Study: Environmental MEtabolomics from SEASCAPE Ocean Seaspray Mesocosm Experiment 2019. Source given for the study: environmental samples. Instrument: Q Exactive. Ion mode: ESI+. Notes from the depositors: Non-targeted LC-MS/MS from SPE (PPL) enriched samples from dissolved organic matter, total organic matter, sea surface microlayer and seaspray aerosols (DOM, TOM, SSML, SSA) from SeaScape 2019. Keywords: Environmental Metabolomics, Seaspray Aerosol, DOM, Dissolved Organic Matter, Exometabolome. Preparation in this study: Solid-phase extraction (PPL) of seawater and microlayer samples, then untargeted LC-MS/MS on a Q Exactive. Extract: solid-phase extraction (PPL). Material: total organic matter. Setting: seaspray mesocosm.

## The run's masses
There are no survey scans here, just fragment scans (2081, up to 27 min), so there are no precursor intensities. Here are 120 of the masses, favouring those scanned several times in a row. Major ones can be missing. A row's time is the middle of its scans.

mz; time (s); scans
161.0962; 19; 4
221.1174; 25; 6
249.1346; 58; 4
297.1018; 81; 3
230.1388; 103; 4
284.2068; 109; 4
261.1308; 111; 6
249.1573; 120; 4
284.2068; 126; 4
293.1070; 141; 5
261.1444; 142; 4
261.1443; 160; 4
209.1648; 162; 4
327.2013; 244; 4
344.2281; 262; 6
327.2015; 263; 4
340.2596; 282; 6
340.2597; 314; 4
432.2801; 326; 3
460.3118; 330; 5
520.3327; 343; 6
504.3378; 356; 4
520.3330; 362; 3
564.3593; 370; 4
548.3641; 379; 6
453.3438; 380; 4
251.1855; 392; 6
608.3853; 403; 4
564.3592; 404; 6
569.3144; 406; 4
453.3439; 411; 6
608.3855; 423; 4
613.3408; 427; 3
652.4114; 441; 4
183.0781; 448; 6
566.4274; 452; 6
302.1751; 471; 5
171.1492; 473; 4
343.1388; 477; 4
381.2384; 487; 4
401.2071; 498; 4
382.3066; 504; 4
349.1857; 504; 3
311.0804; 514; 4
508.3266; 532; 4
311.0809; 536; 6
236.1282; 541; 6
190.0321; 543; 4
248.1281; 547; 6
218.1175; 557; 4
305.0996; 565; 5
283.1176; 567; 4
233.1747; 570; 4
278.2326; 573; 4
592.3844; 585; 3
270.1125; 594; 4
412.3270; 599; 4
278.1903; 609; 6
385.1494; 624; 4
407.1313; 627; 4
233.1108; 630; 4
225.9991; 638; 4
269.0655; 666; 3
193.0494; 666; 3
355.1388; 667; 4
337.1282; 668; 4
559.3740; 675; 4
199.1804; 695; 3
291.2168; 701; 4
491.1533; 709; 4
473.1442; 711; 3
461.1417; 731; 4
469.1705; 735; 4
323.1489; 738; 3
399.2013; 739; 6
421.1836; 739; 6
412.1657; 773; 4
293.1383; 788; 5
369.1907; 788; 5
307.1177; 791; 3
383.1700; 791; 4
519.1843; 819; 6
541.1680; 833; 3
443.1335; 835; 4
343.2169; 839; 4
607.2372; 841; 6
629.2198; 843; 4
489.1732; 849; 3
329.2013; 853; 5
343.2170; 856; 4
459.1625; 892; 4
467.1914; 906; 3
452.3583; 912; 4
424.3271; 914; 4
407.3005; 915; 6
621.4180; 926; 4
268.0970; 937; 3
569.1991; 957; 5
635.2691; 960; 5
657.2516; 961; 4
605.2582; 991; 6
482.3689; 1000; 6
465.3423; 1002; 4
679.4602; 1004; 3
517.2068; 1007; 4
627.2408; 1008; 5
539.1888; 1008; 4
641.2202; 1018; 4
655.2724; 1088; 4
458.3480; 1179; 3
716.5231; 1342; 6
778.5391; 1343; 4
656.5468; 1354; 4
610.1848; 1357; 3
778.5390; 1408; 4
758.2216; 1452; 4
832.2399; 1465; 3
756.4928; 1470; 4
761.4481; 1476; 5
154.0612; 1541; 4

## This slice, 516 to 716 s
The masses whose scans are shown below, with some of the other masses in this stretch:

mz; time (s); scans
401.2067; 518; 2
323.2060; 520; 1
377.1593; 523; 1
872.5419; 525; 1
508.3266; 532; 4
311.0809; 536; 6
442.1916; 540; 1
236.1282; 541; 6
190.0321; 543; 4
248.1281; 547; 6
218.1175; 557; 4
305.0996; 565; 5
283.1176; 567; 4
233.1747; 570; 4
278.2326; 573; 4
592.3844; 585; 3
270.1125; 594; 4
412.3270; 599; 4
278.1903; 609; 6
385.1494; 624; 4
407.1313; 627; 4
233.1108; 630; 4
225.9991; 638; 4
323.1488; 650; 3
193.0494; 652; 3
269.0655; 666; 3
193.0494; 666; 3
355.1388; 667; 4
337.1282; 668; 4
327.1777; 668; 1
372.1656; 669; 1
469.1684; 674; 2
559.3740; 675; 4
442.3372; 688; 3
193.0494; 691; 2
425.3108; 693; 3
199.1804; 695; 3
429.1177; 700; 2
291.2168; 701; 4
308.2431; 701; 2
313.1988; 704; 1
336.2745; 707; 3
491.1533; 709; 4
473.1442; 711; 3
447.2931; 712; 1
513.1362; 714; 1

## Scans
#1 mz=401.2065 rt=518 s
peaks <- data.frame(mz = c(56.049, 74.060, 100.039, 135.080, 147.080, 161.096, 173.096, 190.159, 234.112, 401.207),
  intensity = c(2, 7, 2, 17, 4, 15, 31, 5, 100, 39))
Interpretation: Likely formula C22H28N2O5 ([M+H]+, ion C22H29N2O5+).
Peak assignments: 74.060 C3H8NO+; 135.080 C9H11O+; 147.080 C10H11O+; 161.096 C11H13O+; 173.096 C12H13O+; 190.159 C13H20N+; 234.112 C13H16NO3+; 401.207 precursor
Possible structures for C22H28N2O5 [M+H]+ (probability): CC(Cc1ccc(OCC2CNC(=O)O2)cc1)NCC(O)COc1ccccc1 (in silico) 0.20; not listed 0.80

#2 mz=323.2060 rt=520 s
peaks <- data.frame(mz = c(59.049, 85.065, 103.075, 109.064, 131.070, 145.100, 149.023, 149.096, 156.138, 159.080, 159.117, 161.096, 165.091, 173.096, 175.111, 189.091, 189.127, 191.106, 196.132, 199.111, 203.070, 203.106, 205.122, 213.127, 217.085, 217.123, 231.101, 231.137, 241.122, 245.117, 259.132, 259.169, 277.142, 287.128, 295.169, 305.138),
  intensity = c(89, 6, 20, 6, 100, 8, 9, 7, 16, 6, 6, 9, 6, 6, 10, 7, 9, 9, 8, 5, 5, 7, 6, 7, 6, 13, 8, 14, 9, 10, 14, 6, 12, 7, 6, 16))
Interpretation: Likely formula C15H30O7 ([M+H]+, ion C15H31O7+).
Peak assignments: 59.049 C3H7O+; 85.065 C5H9O+; 103.075 C5H11O2+; 109.064 C7H9O+; 131.070 C6H11O3+; 145.100 C11H13+; 149.096 C10H13O+; 159.080 C11H11O+; 159.117 C12H15+; 161.096 C11H13O+; 165.091 C10H13O2+; 173.096 C12H13O+; 175.111 C12H15O+; 189.127 C13H17O+; 191.106 C12H15O2+; 205.122 C13H17O2+
Possible structures for C15H30O7 [M+H]+ (probability): CC(O)COC(C)COC(C)COC(C)COC(C)C(=O)O (in silico) 0.14; not listed 0.86

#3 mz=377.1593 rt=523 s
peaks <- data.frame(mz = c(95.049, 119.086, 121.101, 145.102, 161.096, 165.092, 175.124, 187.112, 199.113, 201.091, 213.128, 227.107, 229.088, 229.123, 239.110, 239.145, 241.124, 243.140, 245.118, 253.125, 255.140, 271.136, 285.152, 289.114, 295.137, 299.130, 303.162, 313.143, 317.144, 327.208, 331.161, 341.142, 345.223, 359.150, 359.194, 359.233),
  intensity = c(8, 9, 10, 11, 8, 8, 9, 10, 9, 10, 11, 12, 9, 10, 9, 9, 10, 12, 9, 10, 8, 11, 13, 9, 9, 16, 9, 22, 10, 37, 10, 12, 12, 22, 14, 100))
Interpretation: Neutral losses: H2O to 359.150, CH2O2 + H2O to 313.143. Low-mass fragments fit 121.101 C9H13+, 95.049 C6H7O+.

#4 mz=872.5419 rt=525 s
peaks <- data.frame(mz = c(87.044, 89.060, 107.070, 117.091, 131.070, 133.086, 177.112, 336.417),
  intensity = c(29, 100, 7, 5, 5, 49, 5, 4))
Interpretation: Likely OCCOCCOCCOCCOCCOCCOCCOCCOCCOCCOCCOCCOCCOCCOCCOCCOCCOCCOCCO (C38H78O20, [M+NH4]+).
Peak assignments: 87.044 C4H7O2+; 89.060 C4H9O2+; 107.070 C4H11O3+; 117.091 C6H13O2+; 131.070 C6H11O3+; 133.086 C6H13O3+; 177.112 C8H17O4+
Possible structures for C38H78O20 [M+NH4]+ (probability): OCCOCCOCCOCCOCCOCCOCCOCCOCCOCCOCCOCCOCCOCCOCCOCCOCCOCCOCCO 0.73; not listed 0.27

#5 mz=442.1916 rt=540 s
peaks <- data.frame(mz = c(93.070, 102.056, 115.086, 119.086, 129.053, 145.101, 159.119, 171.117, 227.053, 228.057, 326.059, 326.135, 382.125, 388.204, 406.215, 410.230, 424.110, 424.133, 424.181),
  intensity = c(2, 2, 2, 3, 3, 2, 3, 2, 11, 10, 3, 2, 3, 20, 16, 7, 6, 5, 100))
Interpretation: Neutral losses: H2O to 424.181, HCl to 406.215.

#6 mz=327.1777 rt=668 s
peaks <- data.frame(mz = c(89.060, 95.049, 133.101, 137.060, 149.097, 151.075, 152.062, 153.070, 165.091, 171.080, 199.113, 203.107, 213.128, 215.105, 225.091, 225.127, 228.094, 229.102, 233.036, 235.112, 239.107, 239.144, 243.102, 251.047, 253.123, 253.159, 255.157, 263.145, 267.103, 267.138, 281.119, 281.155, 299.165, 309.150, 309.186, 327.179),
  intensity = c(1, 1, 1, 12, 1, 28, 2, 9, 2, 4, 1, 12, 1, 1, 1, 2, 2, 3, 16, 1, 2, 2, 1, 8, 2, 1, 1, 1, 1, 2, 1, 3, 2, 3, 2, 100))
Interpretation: Low-mass fragments fit 171.080 C12H11O+.

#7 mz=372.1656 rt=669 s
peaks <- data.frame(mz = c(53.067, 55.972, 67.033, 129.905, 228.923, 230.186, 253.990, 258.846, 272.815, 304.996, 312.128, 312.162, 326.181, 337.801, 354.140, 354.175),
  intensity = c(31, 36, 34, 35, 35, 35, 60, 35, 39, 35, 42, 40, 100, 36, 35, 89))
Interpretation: Composition C17H26NO8+; not identified further. Another ion of the same compound would help confirm this.

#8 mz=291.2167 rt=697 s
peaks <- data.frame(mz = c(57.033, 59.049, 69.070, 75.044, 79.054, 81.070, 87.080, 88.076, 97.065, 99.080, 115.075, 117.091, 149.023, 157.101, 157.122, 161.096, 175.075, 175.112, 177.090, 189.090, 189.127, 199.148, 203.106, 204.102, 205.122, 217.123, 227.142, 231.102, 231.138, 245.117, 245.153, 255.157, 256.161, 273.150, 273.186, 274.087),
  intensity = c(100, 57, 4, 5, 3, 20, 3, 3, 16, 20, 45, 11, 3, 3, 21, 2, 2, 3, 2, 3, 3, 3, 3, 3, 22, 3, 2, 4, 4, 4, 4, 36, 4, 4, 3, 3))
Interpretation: Tentatively C=CCOCC(C)OCC(C)OCC(C)OCC(C)O or a related isomer (C15H30O5, [M+H]+).
Peak assignments: 57.033 C3H5O+; 59.049 C3H7O+; 69.070 C5H9+; 75.044 C3H7O2+; 81.070 C6H9+; 97.065 C6H9O+; 99.080 C6H11O+; 115.075 C6H11O2+; 117.091 C6H13O2+; 157.122 C9H17O2+
Possible structures for C15H30O5 [M+H]+ (probability): C=CCOCC(C)OCC(C)OCC(C)OCC(C)O 0.40; 2-[2-[2-(2-prop-2-enoxypropoxy)propoxy]propoxy]propan-1-ol, C=CCOC(C)COC(C)COC(C)COC(C)CO 0.18; not listed 0.42

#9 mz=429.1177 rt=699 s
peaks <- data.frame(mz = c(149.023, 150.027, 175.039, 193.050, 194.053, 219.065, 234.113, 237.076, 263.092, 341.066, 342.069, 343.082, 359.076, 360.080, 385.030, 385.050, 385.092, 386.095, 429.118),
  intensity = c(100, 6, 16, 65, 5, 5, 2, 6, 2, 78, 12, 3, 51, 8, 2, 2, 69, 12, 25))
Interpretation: Likely formula C22H20O9 ([M+H]+, ion C22H21O9+).
Peak assignments: 149.023 C8H5O3+; 175.039 C10H7O3+; 193.050 C10H9O4+; 219.065 C12H11O4+; 237.076 C12H13O5+; 341.066 C18H13O7+ loss of C4H8O2; 359.076 C18H15O8+ loss of C4H6O; 385.092 C20H17O8+ loss of C2H4O; 429.118 precursor
Possible structures for C22H20O9 [M+H]+ (probability): O=C1OCCOCCOC(=O)c2cccc(c2)C(=O)OCCOC(=O)c2cccc1c2 0.27; O=C1OCCOCCOC(=O)c2ccc(cc2)C(=O)OCCOC(=O)c2ccc1cc2 0.27; not listed 0.46

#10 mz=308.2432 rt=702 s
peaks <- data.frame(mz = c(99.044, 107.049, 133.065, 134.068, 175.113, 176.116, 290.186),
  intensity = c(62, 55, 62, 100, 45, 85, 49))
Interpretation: Ion formula probably C15H34NO5+. Another ion of the same compound would help confirm this.

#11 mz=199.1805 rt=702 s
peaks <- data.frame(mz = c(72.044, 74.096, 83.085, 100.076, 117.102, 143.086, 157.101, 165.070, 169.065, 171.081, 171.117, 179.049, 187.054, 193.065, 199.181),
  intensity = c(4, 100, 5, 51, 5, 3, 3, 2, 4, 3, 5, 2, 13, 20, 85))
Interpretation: Likely formula C11H22N2O ([M+H]+, ion C11H23N2O+). Likely class: Organic carbonic acids and derivatives. This scan alone may not settle the call.
Peak assignments: 72.044 C3H6NO+; 74.096 C4H12N+; 83.085 C6H11+; 100.076 C5H10NO+ loss of C6H13N; 117.102 C5H13N2O+ loss of C6H10; 199.181 precursor
Possible structures for C11H22N2O [M+H]+ (probability): 3-cyclohexyl-1,1-diethylurea, CCN(CC)C(=O)NC1CCCCC1 0.41; not listed 0.59

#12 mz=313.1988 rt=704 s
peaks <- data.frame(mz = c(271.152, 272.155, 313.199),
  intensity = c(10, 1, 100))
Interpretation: Appears at about the same time as scan 8, and together they fit one molecule, C15H30O5, as [M+H]+ there and [M+Na]+ here. The ion is then C15H30NaO5+.
Peak assignments: 271.152 C12H24NaO5+ loss of C3H6; 313.199 precursor

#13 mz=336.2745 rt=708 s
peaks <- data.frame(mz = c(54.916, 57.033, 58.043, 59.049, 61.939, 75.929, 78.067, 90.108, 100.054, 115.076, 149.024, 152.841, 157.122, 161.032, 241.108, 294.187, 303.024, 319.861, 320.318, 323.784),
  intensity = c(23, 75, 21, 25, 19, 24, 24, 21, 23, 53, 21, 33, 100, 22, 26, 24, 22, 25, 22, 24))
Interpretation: Composition C17H38NO5+; not identified further. This scan alone may not settle the call.

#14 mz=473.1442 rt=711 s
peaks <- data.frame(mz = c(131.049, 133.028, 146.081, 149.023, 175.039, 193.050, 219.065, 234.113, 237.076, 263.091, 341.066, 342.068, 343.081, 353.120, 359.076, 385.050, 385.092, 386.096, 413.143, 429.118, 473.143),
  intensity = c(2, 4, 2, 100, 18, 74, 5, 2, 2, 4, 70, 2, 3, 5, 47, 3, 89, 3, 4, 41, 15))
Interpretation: Tentatively O=C1OCCOCCOC(=O)c2cccc(c2)C(=O)OCCOCCOC(=O)c2cccc1c2 or a related isomer (C24H24O10, [M+H]+).
Peak assignments: 133.028 C8H5O2+; 149.023 C8H5O3+; 175.039 C10H7O3+; 193.050 C10H9O4+; 219.065 C12H11O4+; 263.091 C14H15O5+; 341.066 C18H13O7+; 359.076 C18H15O8+; 385.092 C20H17O8+ loss of C4H8O2; 429.118 C22H21O9+ loss of C2H4O; 473.143 precursor

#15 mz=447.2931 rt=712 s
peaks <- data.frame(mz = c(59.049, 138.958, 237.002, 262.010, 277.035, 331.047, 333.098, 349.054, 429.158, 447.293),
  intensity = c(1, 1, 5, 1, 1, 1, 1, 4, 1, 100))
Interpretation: Composition C21H44NaO8+; not identified further. Another ion of the same compound would help confirm this.

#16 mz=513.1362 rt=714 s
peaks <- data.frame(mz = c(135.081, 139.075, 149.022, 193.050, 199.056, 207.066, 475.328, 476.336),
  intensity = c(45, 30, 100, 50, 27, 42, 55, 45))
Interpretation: Ion formula probably C24H26NaO11+. This scan alone may not settle the call.
Peak assignments: 135.081 C9H11O+; 139.075 C8H11O2+; 149.022 C8H5O3+; 193.050 C10H9O4+; 207.066 C11H11O4+

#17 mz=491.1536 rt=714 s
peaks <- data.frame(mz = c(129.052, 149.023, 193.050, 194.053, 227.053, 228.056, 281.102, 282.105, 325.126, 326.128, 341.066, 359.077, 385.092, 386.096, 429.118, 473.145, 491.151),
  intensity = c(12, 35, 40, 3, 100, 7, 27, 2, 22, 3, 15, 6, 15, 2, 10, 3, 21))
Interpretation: Composition C24H27O11+; not identified further. This scan alone may not settle the call.

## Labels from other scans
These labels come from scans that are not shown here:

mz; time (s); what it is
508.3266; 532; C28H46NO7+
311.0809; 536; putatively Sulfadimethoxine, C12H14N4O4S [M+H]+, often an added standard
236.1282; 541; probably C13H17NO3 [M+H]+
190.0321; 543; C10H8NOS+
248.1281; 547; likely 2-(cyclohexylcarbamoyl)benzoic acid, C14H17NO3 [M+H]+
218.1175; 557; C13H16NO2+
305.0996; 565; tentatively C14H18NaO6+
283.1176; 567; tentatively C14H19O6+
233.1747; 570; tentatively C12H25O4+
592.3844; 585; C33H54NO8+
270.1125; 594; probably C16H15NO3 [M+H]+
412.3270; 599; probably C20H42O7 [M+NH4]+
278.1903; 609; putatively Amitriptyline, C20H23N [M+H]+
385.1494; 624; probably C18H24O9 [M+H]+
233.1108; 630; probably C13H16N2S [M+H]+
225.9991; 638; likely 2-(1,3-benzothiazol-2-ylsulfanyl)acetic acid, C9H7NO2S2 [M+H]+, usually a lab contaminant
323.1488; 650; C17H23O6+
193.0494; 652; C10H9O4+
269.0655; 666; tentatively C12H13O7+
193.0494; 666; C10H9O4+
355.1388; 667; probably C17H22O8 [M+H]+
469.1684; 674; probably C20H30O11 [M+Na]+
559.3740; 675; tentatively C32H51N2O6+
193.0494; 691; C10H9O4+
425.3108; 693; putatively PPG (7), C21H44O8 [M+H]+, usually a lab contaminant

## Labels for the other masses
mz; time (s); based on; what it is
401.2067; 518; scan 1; probably C22H28N2O5 [M+H]+
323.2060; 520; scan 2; probably C15H30O7 [M+H]+
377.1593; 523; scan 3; unknown
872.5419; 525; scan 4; likely OCCOCCOCCOCCOCCOCCOCCOCCOCCOCCOCCOCCOCCOCCOCCOCCOCCOCCOCCO, C38H78O20 [M+NH4]+, usually a lab contaminant
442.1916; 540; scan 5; unknown
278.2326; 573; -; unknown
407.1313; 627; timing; probably [M+Na]+ of the molecule that gives 385.1494 (C18H24O9)
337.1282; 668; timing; probably [M+H-H2O]+ of the molecule that gives 355.1388 (C17H22O8)
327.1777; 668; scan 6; unknown
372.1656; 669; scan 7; probably C17H26NO8+
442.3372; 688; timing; probably [M+NH4]+ of the molecule that gives 425.3108 (putatively PPG (7)), usually a lab contaminant
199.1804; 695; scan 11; probably C11H22N2O [M+H]+
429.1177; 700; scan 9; probably C22H20O9 [M+H]+
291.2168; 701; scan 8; tentatively C=CCOCC(C)OCC(C)OCC(C)OCC(C)O or an isomer, C15H30O5 [M+H]+, usually a lab contaminant
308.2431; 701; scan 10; tentatively C15H34NO5+
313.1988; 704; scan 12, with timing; probably [M+Na]+ of the molecule that gives 291.2168 (tentatively C=CCOCC(C)OCC(C)OCC(C)OCC(C)O or an isomer), usually a lab contaminant
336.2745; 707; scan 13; probably C17H38NO5+
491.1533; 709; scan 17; probably C24H27O11+
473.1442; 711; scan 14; tentatively O=C1OCCOCCOC(=O)c2cccc(c2)C(=O)OCCOCCOC(=O)c2cccc1c2 or an isomer, C24H24O10 [M+H]+, usually a lab contaminant
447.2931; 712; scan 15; probably C21H44NaO8+
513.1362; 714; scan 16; tentatively C24H26NaO11+

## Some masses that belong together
- At 624 s, 2 masses probably come from one molecule, C18H24O9: 385.1494 [M+H]+ and 407.1313 [M+Na]+.
- At 667 s, 2 masses probably come from one molecule, C17H22O8: 355.1388 [M+H]+ and 337.1282 [M+H-H2O]+.
- At 693 s, 2 masses probably come from one molecule, putatively PPG (7) (C21H44O8), usually a lab contaminant: 425.3108 [M+H]+ and 442.3372 [M+NH4]+.
- At 701 s, 2 masses probably come from one molecule, tentatively C=CCOCC(C)OCC(C)OCC(C)OCC(C)O or an isomer (C15H30O5), usually a lab contaminant: 291.2168 [M+H]+ and 313.1988 [M+Na]+.